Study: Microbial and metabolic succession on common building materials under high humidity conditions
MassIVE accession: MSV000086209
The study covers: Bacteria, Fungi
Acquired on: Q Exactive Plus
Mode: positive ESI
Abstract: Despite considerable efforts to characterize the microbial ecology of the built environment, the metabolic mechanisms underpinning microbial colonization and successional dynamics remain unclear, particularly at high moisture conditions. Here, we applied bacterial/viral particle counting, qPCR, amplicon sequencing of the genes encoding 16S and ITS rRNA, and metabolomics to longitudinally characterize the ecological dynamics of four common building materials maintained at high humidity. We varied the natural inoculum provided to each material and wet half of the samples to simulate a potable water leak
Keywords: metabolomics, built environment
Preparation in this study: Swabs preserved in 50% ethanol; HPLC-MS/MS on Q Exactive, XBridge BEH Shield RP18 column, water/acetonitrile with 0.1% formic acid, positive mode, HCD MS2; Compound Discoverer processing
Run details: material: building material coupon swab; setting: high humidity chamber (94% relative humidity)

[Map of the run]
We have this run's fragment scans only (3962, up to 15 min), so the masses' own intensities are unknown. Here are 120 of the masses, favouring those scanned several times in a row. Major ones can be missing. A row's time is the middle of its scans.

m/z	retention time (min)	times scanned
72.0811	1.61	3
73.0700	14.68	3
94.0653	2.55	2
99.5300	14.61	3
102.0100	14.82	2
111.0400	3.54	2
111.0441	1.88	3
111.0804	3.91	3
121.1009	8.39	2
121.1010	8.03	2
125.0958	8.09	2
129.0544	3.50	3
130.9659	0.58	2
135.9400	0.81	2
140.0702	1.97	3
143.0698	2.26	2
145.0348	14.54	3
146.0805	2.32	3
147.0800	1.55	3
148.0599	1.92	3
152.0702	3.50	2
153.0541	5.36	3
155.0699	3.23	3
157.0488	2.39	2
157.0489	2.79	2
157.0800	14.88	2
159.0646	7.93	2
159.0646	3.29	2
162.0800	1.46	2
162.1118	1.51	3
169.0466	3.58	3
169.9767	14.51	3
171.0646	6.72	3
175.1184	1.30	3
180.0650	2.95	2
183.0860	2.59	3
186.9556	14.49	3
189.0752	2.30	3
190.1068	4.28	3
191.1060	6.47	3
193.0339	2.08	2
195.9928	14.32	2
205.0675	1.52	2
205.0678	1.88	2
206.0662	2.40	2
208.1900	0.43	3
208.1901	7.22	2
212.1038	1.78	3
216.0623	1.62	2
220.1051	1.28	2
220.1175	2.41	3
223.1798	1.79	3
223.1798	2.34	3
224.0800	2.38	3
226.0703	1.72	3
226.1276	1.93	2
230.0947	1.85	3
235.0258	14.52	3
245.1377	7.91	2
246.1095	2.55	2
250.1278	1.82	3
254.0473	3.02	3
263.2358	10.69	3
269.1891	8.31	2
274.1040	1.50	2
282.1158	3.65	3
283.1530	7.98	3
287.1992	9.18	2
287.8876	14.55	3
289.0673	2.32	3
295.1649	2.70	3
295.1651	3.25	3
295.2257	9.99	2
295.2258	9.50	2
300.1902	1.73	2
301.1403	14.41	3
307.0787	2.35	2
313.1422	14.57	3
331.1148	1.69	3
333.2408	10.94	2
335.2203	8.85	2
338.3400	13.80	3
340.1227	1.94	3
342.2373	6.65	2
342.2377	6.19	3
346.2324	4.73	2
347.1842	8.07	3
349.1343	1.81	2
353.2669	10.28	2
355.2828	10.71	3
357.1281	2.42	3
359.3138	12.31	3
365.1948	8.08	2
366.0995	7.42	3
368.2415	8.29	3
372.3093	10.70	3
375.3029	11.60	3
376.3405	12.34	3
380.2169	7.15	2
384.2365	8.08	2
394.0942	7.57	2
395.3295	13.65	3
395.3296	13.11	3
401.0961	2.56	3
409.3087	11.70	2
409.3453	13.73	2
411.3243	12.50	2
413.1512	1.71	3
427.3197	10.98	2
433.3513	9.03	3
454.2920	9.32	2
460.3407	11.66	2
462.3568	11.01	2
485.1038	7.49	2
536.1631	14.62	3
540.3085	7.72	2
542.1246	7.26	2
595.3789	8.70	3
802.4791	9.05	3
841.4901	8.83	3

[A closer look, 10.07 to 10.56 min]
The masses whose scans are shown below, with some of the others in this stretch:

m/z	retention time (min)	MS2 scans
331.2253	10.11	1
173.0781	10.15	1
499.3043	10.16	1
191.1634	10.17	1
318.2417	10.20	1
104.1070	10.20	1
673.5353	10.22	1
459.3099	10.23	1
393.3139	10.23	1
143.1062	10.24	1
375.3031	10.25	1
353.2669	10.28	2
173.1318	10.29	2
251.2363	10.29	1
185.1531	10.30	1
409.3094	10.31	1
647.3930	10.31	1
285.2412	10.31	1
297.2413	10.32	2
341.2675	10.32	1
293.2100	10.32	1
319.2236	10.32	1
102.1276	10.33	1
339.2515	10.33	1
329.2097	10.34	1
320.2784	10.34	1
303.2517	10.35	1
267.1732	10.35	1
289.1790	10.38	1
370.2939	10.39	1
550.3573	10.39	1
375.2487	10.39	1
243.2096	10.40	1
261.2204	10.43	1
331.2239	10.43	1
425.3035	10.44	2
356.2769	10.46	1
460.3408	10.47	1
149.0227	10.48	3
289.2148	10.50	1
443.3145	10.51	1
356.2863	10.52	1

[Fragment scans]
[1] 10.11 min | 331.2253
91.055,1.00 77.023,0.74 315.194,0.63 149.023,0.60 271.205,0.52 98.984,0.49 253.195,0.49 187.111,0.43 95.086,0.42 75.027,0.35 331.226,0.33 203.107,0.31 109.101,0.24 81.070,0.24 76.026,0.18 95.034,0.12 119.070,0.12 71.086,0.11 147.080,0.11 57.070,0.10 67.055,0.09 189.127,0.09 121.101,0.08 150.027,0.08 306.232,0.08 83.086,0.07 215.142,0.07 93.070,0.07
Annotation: Likely formula C21H30O3 ([M+H]+, ion C21H31O3+). Estimated probability 0.98.
Fragment ions:
  57.070: C4H9+
  67.055: C5H7+
  71.086: C5H11+
  77.023: C2H5O3+
  81.070: C6H9+
  83.086: C6H11+
  91.055: C7H7+
  93.070: C7H9+
  95.086: C7H11+
  109.101: C8H13+
  119.070: C5H11O3+
  121.101: C9H13+
  147.080: C10H11O+
  149.023: C8H5O3+
  187.111: C13H15O+
  189.127: C13H17O+
  203.107: C13H15O2+
  215.142: C15H19O+
  253.195: C19H25+ (C2H6O3 lost)
  271.205: C19H27O+ (C2H4O2 lost)
  315.194: C20H27O3+ (CH4 lost)
  331.226: C21H31O3+ precursor

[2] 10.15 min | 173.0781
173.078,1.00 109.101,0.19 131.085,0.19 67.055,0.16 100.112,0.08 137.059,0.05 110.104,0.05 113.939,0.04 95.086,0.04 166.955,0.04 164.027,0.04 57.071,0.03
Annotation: Tentative composition C6H14NaO4+. The call may need more than this one scan.

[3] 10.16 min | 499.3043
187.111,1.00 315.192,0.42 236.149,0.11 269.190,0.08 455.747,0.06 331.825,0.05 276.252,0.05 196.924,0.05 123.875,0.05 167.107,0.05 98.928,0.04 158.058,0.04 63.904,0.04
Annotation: Tentative composition C31H39N4O2+. This ion alone may not settle the call. Estimated probability 0.66.
Fragment ions:
  167.107: C10H15O2+
  187.111: C13H15O+
  269.190: C19H25O+

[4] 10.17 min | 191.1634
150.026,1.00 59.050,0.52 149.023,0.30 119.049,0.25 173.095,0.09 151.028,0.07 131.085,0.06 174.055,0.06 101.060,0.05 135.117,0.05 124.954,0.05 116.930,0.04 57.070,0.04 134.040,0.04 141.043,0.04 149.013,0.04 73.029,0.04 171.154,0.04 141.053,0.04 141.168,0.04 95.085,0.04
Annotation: Tentative composition C10H23O3+. Much of the strong signal is not assigned to this ion.

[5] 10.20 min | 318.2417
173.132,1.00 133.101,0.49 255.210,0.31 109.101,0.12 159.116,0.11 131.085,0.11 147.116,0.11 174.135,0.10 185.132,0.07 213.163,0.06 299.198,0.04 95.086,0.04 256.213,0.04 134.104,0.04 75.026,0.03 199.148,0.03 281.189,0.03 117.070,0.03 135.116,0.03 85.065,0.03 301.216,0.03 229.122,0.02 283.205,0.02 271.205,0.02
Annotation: Tentatively dehydroabietic acid, CC(C)c1ccc2c(c1)CCC1C(C)(C(=O)O)CCCC21C or a related isomer (C20H28O2, [M+NH4]+). Estimated probability 0.54. Likely class: Prenol lipids.
Possible structures for C20H28O2 [M+NH4]+ (probability):
  dehydroabietic acid, CC(C)c1ccc2c(c1)CCC1C(C)(C(=O)O)CCCC21C 0.33
  CC(C)c1ccc2c(c1)CCC1C(C)(OC=O)CCCC21C 0.11
  CC(C)c1ccc2c(c1)CCC1C2(C)CCC(O)C1(C)C=O 0.03
  not listed 0.53
Fragment ions:
  95.086: C7H11+
  109.101: C8H13+
  131.085: C10H11+
  133.101: C10H13+
  147.116: C11H15+
  159.116: C12H15+
  173.132: C13H17+
  185.132: C14H17+
  213.163: C16H21+
  255.210: C19H27+ (CH5NO2 lost)

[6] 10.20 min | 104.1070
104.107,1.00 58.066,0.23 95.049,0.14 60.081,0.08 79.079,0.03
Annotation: Tentatively Choline, C[N+](C)(C)CCO or a related isomer (C5H14NO, [M]+). Estimated probability 0.59.
Possible structures for C5H14NO [M]+ (probability):
  Choline, C[N+](C)(C)CCO 0.49
  not listed 0.51
Fragment ions:
  58.066: C3H8N+ (C2H6O lost)
  60.081: C3H10N+ (C2H4O lost)
  104.107: C5H14NO+ precursor

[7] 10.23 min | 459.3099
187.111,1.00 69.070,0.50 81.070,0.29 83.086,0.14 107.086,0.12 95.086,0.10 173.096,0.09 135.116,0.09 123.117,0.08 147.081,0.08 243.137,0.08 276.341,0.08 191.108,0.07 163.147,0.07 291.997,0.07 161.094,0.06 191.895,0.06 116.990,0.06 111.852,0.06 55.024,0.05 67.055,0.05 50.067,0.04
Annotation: Tentative composition C28H43O5+. This scan alone may not settle the call. Estimated probability 0.74.
Fragment ions:
  67.055: C5H7+
  69.070: C5H9+
  81.070: C6H9+
  83.086: C6H11+
  95.086: C7H11+
  107.086: C8H11+
  123.117: C9H15+
  135.116: C10H15+
  147.081: C10H11O+
  163.147: C12H19+
  173.096: C12H13O+
  187.111: C13H15O+
  243.137: C16H19O2+

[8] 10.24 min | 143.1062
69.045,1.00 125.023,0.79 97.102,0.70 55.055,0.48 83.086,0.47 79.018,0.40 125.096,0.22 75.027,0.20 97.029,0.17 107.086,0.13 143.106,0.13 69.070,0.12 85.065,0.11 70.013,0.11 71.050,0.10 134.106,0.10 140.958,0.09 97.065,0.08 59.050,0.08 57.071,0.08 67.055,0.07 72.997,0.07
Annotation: Likely formula C8H14O2 ([M+H]+, ion C8H15O2+).

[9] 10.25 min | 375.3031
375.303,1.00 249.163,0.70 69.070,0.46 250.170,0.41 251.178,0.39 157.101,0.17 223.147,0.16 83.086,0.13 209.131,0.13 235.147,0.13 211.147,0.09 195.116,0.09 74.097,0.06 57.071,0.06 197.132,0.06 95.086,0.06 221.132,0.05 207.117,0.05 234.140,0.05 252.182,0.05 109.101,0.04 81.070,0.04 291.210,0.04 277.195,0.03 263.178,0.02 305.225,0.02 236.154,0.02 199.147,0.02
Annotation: Ion formula C28H39+; adduct and structure open. Estimated probability 1.00.
Fragment ions:
  57.071: C4H9+
  69.070: C5H9+
  81.070: C6H9+
  83.086: C6H11+
  95.086: C7H11+
  109.101: C8H13+
  157.101: C12H13+
  195.116: C15H15+
  197.132: C15H17+
  207.117: C16H15+
  211.147: C16H19+
  221.132: C17H17+
  223.147: C17H19+
  235.147: C18H19+
  249.163: C19H21+
  251.178: C19H23+
  277.195: C21H25+ (C7H14 lost)
  291.210: C22H27+ (C6H12 lost)
  375.303: C28H39+ precursor

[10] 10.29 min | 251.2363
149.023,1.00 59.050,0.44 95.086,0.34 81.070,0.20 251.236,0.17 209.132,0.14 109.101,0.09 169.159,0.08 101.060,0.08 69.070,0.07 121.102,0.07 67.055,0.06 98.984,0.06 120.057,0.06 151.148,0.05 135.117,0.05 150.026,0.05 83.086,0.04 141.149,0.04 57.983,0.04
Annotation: Tentative composition C17H31O+.

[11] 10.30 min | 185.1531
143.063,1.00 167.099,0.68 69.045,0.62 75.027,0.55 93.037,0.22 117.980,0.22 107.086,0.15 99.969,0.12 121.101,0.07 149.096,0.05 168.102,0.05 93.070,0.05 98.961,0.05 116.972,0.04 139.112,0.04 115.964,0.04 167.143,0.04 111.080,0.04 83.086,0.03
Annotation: Likely formula C11H20O2 ([M+H]+, ion C11H21O2+). Much of the strong signal is not assigned to this ion.

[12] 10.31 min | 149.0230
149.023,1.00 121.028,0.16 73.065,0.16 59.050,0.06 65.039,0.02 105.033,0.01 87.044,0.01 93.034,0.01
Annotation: Ion formula C8H5O3+; adduct and structure open.

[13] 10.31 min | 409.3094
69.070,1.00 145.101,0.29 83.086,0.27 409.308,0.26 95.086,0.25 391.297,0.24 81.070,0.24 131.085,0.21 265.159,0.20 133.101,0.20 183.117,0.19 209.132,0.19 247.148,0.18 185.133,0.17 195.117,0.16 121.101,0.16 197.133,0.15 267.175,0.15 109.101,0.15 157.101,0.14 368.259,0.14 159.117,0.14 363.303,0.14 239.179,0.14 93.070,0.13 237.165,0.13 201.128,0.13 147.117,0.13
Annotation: Ion formula C28H41O2+; adduct and structure open. This scan alone may not settle the call. Estimated probability 0.96.
Fragment ions:
  69.070: C5H9+
  81.070: C6H9+
  83.086: C6H11+
  93.070: C7H9+
  95.086: C7H11+
  109.101: C8H13+
  121.101: C9H13+
  131.085: C10H11+
  133.101: C10H13+
  145.101: C11H13+
  147.117: C11H15+
  157.101: C12H13+
  159.117: C12H15+
  183.117: C14H15+
  185.133: C14H17+
  195.117: C15H15+
  197.133: C15H17+
  201.128: C14H17O+
  209.132: C16H17+
  239.179: C18H23+
  265.159: C19H21O+
  267.175: C19H23O+
  363.303: C27H39+ (CH2O2 lost)
  409.308: C28H41O2+ precursor

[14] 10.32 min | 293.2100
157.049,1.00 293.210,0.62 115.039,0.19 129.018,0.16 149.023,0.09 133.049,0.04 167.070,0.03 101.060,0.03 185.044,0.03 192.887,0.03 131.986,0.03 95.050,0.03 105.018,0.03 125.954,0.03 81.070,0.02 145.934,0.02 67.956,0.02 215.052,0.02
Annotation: Ion formula C18H29O3+; adduct and structure open. This scan alone may not settle the call. Much of the strong signal is not assigned to this ion.

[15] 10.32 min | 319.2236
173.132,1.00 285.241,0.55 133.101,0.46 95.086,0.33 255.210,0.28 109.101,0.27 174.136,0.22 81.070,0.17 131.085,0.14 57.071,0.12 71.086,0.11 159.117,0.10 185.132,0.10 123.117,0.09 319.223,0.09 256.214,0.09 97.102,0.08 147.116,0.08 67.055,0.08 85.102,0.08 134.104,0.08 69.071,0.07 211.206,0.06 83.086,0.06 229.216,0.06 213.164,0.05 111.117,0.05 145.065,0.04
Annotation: Ion formula C18H32NaO3+; adduct and structure open. This ion alone may not settle the call. Estimated probability 0.93.
Fragment ions:
  57.071: C4H9+
  67.055: C5H7+
  69.071: C5H9+
  71.086: C5H11+
  81.070: C6H9+
  83.086: C6H11+
  85.102: C6H13+
  95.086: C7H11+
  97.102: C7H13+
  109.101: C8H13+
  111.117: C8H15+
  123.117: C9H15+
  131.085: C10H11+
  133.101: C10H13+
  147.116: C11H15+
  159.117: C12H15+
  173.132: C13H17+
  211.206: C14H27O+
  213.164: C16H21+
  229.216: C14H29O2+ (C4H3NaO lost)
  319.223: C18H32NaO3+ precursor

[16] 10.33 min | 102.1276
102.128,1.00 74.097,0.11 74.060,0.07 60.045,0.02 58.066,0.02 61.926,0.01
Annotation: Likely Triethylamine, CCN(CC)CC (C6H15N, [M+H]+). Estimated probability 0.80.
Possible structures for C6H15N [M+H]+ (probability):
  Triethylamine, CCN(CC)CC 0.80
  not listed 0.20
Fragment ions:
  58.066: C3H8N+ (C3H8 lost)
  74.097: C4H12N+ (C2H4 lost)
  102.128: C6H16N+ precursor

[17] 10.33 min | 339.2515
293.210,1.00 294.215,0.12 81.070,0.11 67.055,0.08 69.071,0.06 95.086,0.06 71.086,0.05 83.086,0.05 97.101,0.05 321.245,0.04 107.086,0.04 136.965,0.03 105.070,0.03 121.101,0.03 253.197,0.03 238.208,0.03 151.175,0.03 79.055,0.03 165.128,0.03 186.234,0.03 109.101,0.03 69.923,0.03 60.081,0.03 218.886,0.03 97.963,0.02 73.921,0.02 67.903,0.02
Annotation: A weak lead: FA 18:3;O2 ethyl ester, C20H34O4, [M+H]+. Estimated probability 0.55.
Fragment ions:
  67.055: C5H7+
  69.071: C5H9+
  71.086: C5H11+
  81.070: C6H9+
  83.086: C6H11+
  95.086: C7H11+
  97.101: C7H13+
  293.210: C18H29O3+ (C2H6O lost)

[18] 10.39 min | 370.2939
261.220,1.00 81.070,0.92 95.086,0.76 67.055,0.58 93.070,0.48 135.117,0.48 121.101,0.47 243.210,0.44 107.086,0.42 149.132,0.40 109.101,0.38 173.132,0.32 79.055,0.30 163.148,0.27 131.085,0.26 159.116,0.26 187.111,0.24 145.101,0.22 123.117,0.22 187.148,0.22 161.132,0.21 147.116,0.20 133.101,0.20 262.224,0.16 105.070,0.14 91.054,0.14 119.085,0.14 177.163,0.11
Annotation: [M+NH4]+ of C21H36O4. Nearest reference: MG 18:3; the fit is partial. The chain is known only by its carbons and double bonds.
Fragment ions:
  79.055: C6H7+
  81.070: C6H9+
  91.054: C7H7+
  93.070: C7H9+
  95.086: C7H11+
  105.070: C8H9+
  107.086: C8H11+
  109.101: C8H13+
  119.085: C9H11+
  121.101: C9H13+
  123.117: C9H15+
  131.085: C10H11+
  133.101: C10H13+
  135.117: C10H15+
  145.101: C11H13+
  147.116: C11H15+
  149.132: C11H17+
  159.116: C12H15+
  161.132: C12H17+
  163.148: C12H19+
  173.132: C13H17+
  243.210: C18H27+
  261.220: C18H29O+

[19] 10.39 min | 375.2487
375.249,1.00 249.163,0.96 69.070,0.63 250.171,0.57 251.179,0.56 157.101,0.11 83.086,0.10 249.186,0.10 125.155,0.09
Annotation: Elutes with scan 18, and together they fit one molecule, C21H36O4, as [M+NH4]+ there and [M+Na]+ here. That would make the ion C21H36NaO4+.

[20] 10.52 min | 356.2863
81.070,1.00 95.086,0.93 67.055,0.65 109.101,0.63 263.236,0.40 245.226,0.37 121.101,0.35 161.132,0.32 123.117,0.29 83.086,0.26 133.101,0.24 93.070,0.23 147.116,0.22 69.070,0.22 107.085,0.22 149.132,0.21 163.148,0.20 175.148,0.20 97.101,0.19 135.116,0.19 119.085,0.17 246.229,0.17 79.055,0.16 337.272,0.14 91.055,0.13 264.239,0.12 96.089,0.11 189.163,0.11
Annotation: Likely the lipid MG 18:2 (C21H38O4, [M+H]+). The selected precursor is its M+1 isotope peak. Estimated probability 0.76.

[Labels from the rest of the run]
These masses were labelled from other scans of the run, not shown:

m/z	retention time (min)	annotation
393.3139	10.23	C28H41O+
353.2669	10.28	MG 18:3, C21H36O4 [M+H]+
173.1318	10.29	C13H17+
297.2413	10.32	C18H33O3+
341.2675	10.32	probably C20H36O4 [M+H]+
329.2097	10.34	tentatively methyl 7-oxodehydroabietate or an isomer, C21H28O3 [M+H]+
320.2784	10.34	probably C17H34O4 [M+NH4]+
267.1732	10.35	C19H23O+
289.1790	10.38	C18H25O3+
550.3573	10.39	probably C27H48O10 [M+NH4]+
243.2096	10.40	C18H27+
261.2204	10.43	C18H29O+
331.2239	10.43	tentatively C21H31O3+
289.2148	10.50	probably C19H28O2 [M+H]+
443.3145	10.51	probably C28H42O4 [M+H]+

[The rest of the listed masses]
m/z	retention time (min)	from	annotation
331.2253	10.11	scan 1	probably C21H30O3 [M+H]+
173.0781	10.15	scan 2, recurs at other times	tentatively C6H14NaO4+ (perhaps background, or a peak's tail)
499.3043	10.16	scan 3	tentatively C31H39N4O2+
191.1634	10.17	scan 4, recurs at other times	tentatively C10H23O3+ (the spectrum may be mixed) (perhaps background, or a peak's tail)
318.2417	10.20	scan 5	tentatively dehydroabietic acid or an isomer, C20H28O2 [M+NH4]+
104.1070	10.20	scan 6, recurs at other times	tentatively Choline or an isomer, C5H14NO [M]+ (perhaps background, or a peak's tail)
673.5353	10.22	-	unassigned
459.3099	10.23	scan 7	tentatively C28H43O5+
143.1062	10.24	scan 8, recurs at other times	probably C8H14O2 [M+H]+ (perhaps background, or a peak's tail)
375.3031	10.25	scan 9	C28H39+
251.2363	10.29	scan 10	tentatively C17H31O+
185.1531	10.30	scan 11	probably C11H20O2 [M+H]+ (the spectrum may be mixed)
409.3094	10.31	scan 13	probably C28H41O2+
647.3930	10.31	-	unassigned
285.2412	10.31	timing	probably [M+H-H2O]+ of the molecule that gives 320.2784 (C17H34O4)
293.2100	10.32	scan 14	probably C18H29O3+ (the spectrum may be mixed)
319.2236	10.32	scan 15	probably C18H32NaO3+
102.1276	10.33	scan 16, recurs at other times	likely Triethylamine, C6H15N [M+H]+, usually a lab contaminant (perhaps background, or a peak's tail)
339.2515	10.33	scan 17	tentatively FA 18:3;O2 ethyl ester, C20H34O4 [M+H]+
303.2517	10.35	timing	probably [M+H]+ of the molecule that gives 320.2784 (C17H34O4)
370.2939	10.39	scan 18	tentatively MG 18:3 or an isomer, C21H36O4 [M+NH4]+
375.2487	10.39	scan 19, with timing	probably [M+Na]+ of the molecule that gives 370.2939 (tentatively MG 18:3 or an isomer)
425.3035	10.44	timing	probably [M+H-H2O]+ of the molecule that gives 443.3145 (C28H42O4)
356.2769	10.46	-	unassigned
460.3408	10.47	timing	probably [M+NH4]+ of the molecule that gives 443.3145 (C28H42O4)
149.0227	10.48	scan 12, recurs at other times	probably C8H5O3+ (perhaps background, or a peak's tail)
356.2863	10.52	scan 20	perhaps an isotope peak of C21H39O4+

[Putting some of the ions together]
- At 10.34 min, 3 masses probably come from one molecule, C17H34O4: 320.2784 [M+NH4]+, 303.2517 [M+H]+ and 285.2412 [M+H-H2O]+.
- At 10.39 min, 2 masses probably come from one molecule, tentatively MG 18:3 or an isomer (C21H36O4): 370.2939 [M+NH4]+ and 375.2487 [M+Na]+.
- At 10.51 min, 3 masses probably come from one molecule, C28H42O4: 443.3145 [M+H]+, 460.3408 [M+NH4]+ and 425.3035 [M+H-H2O]+.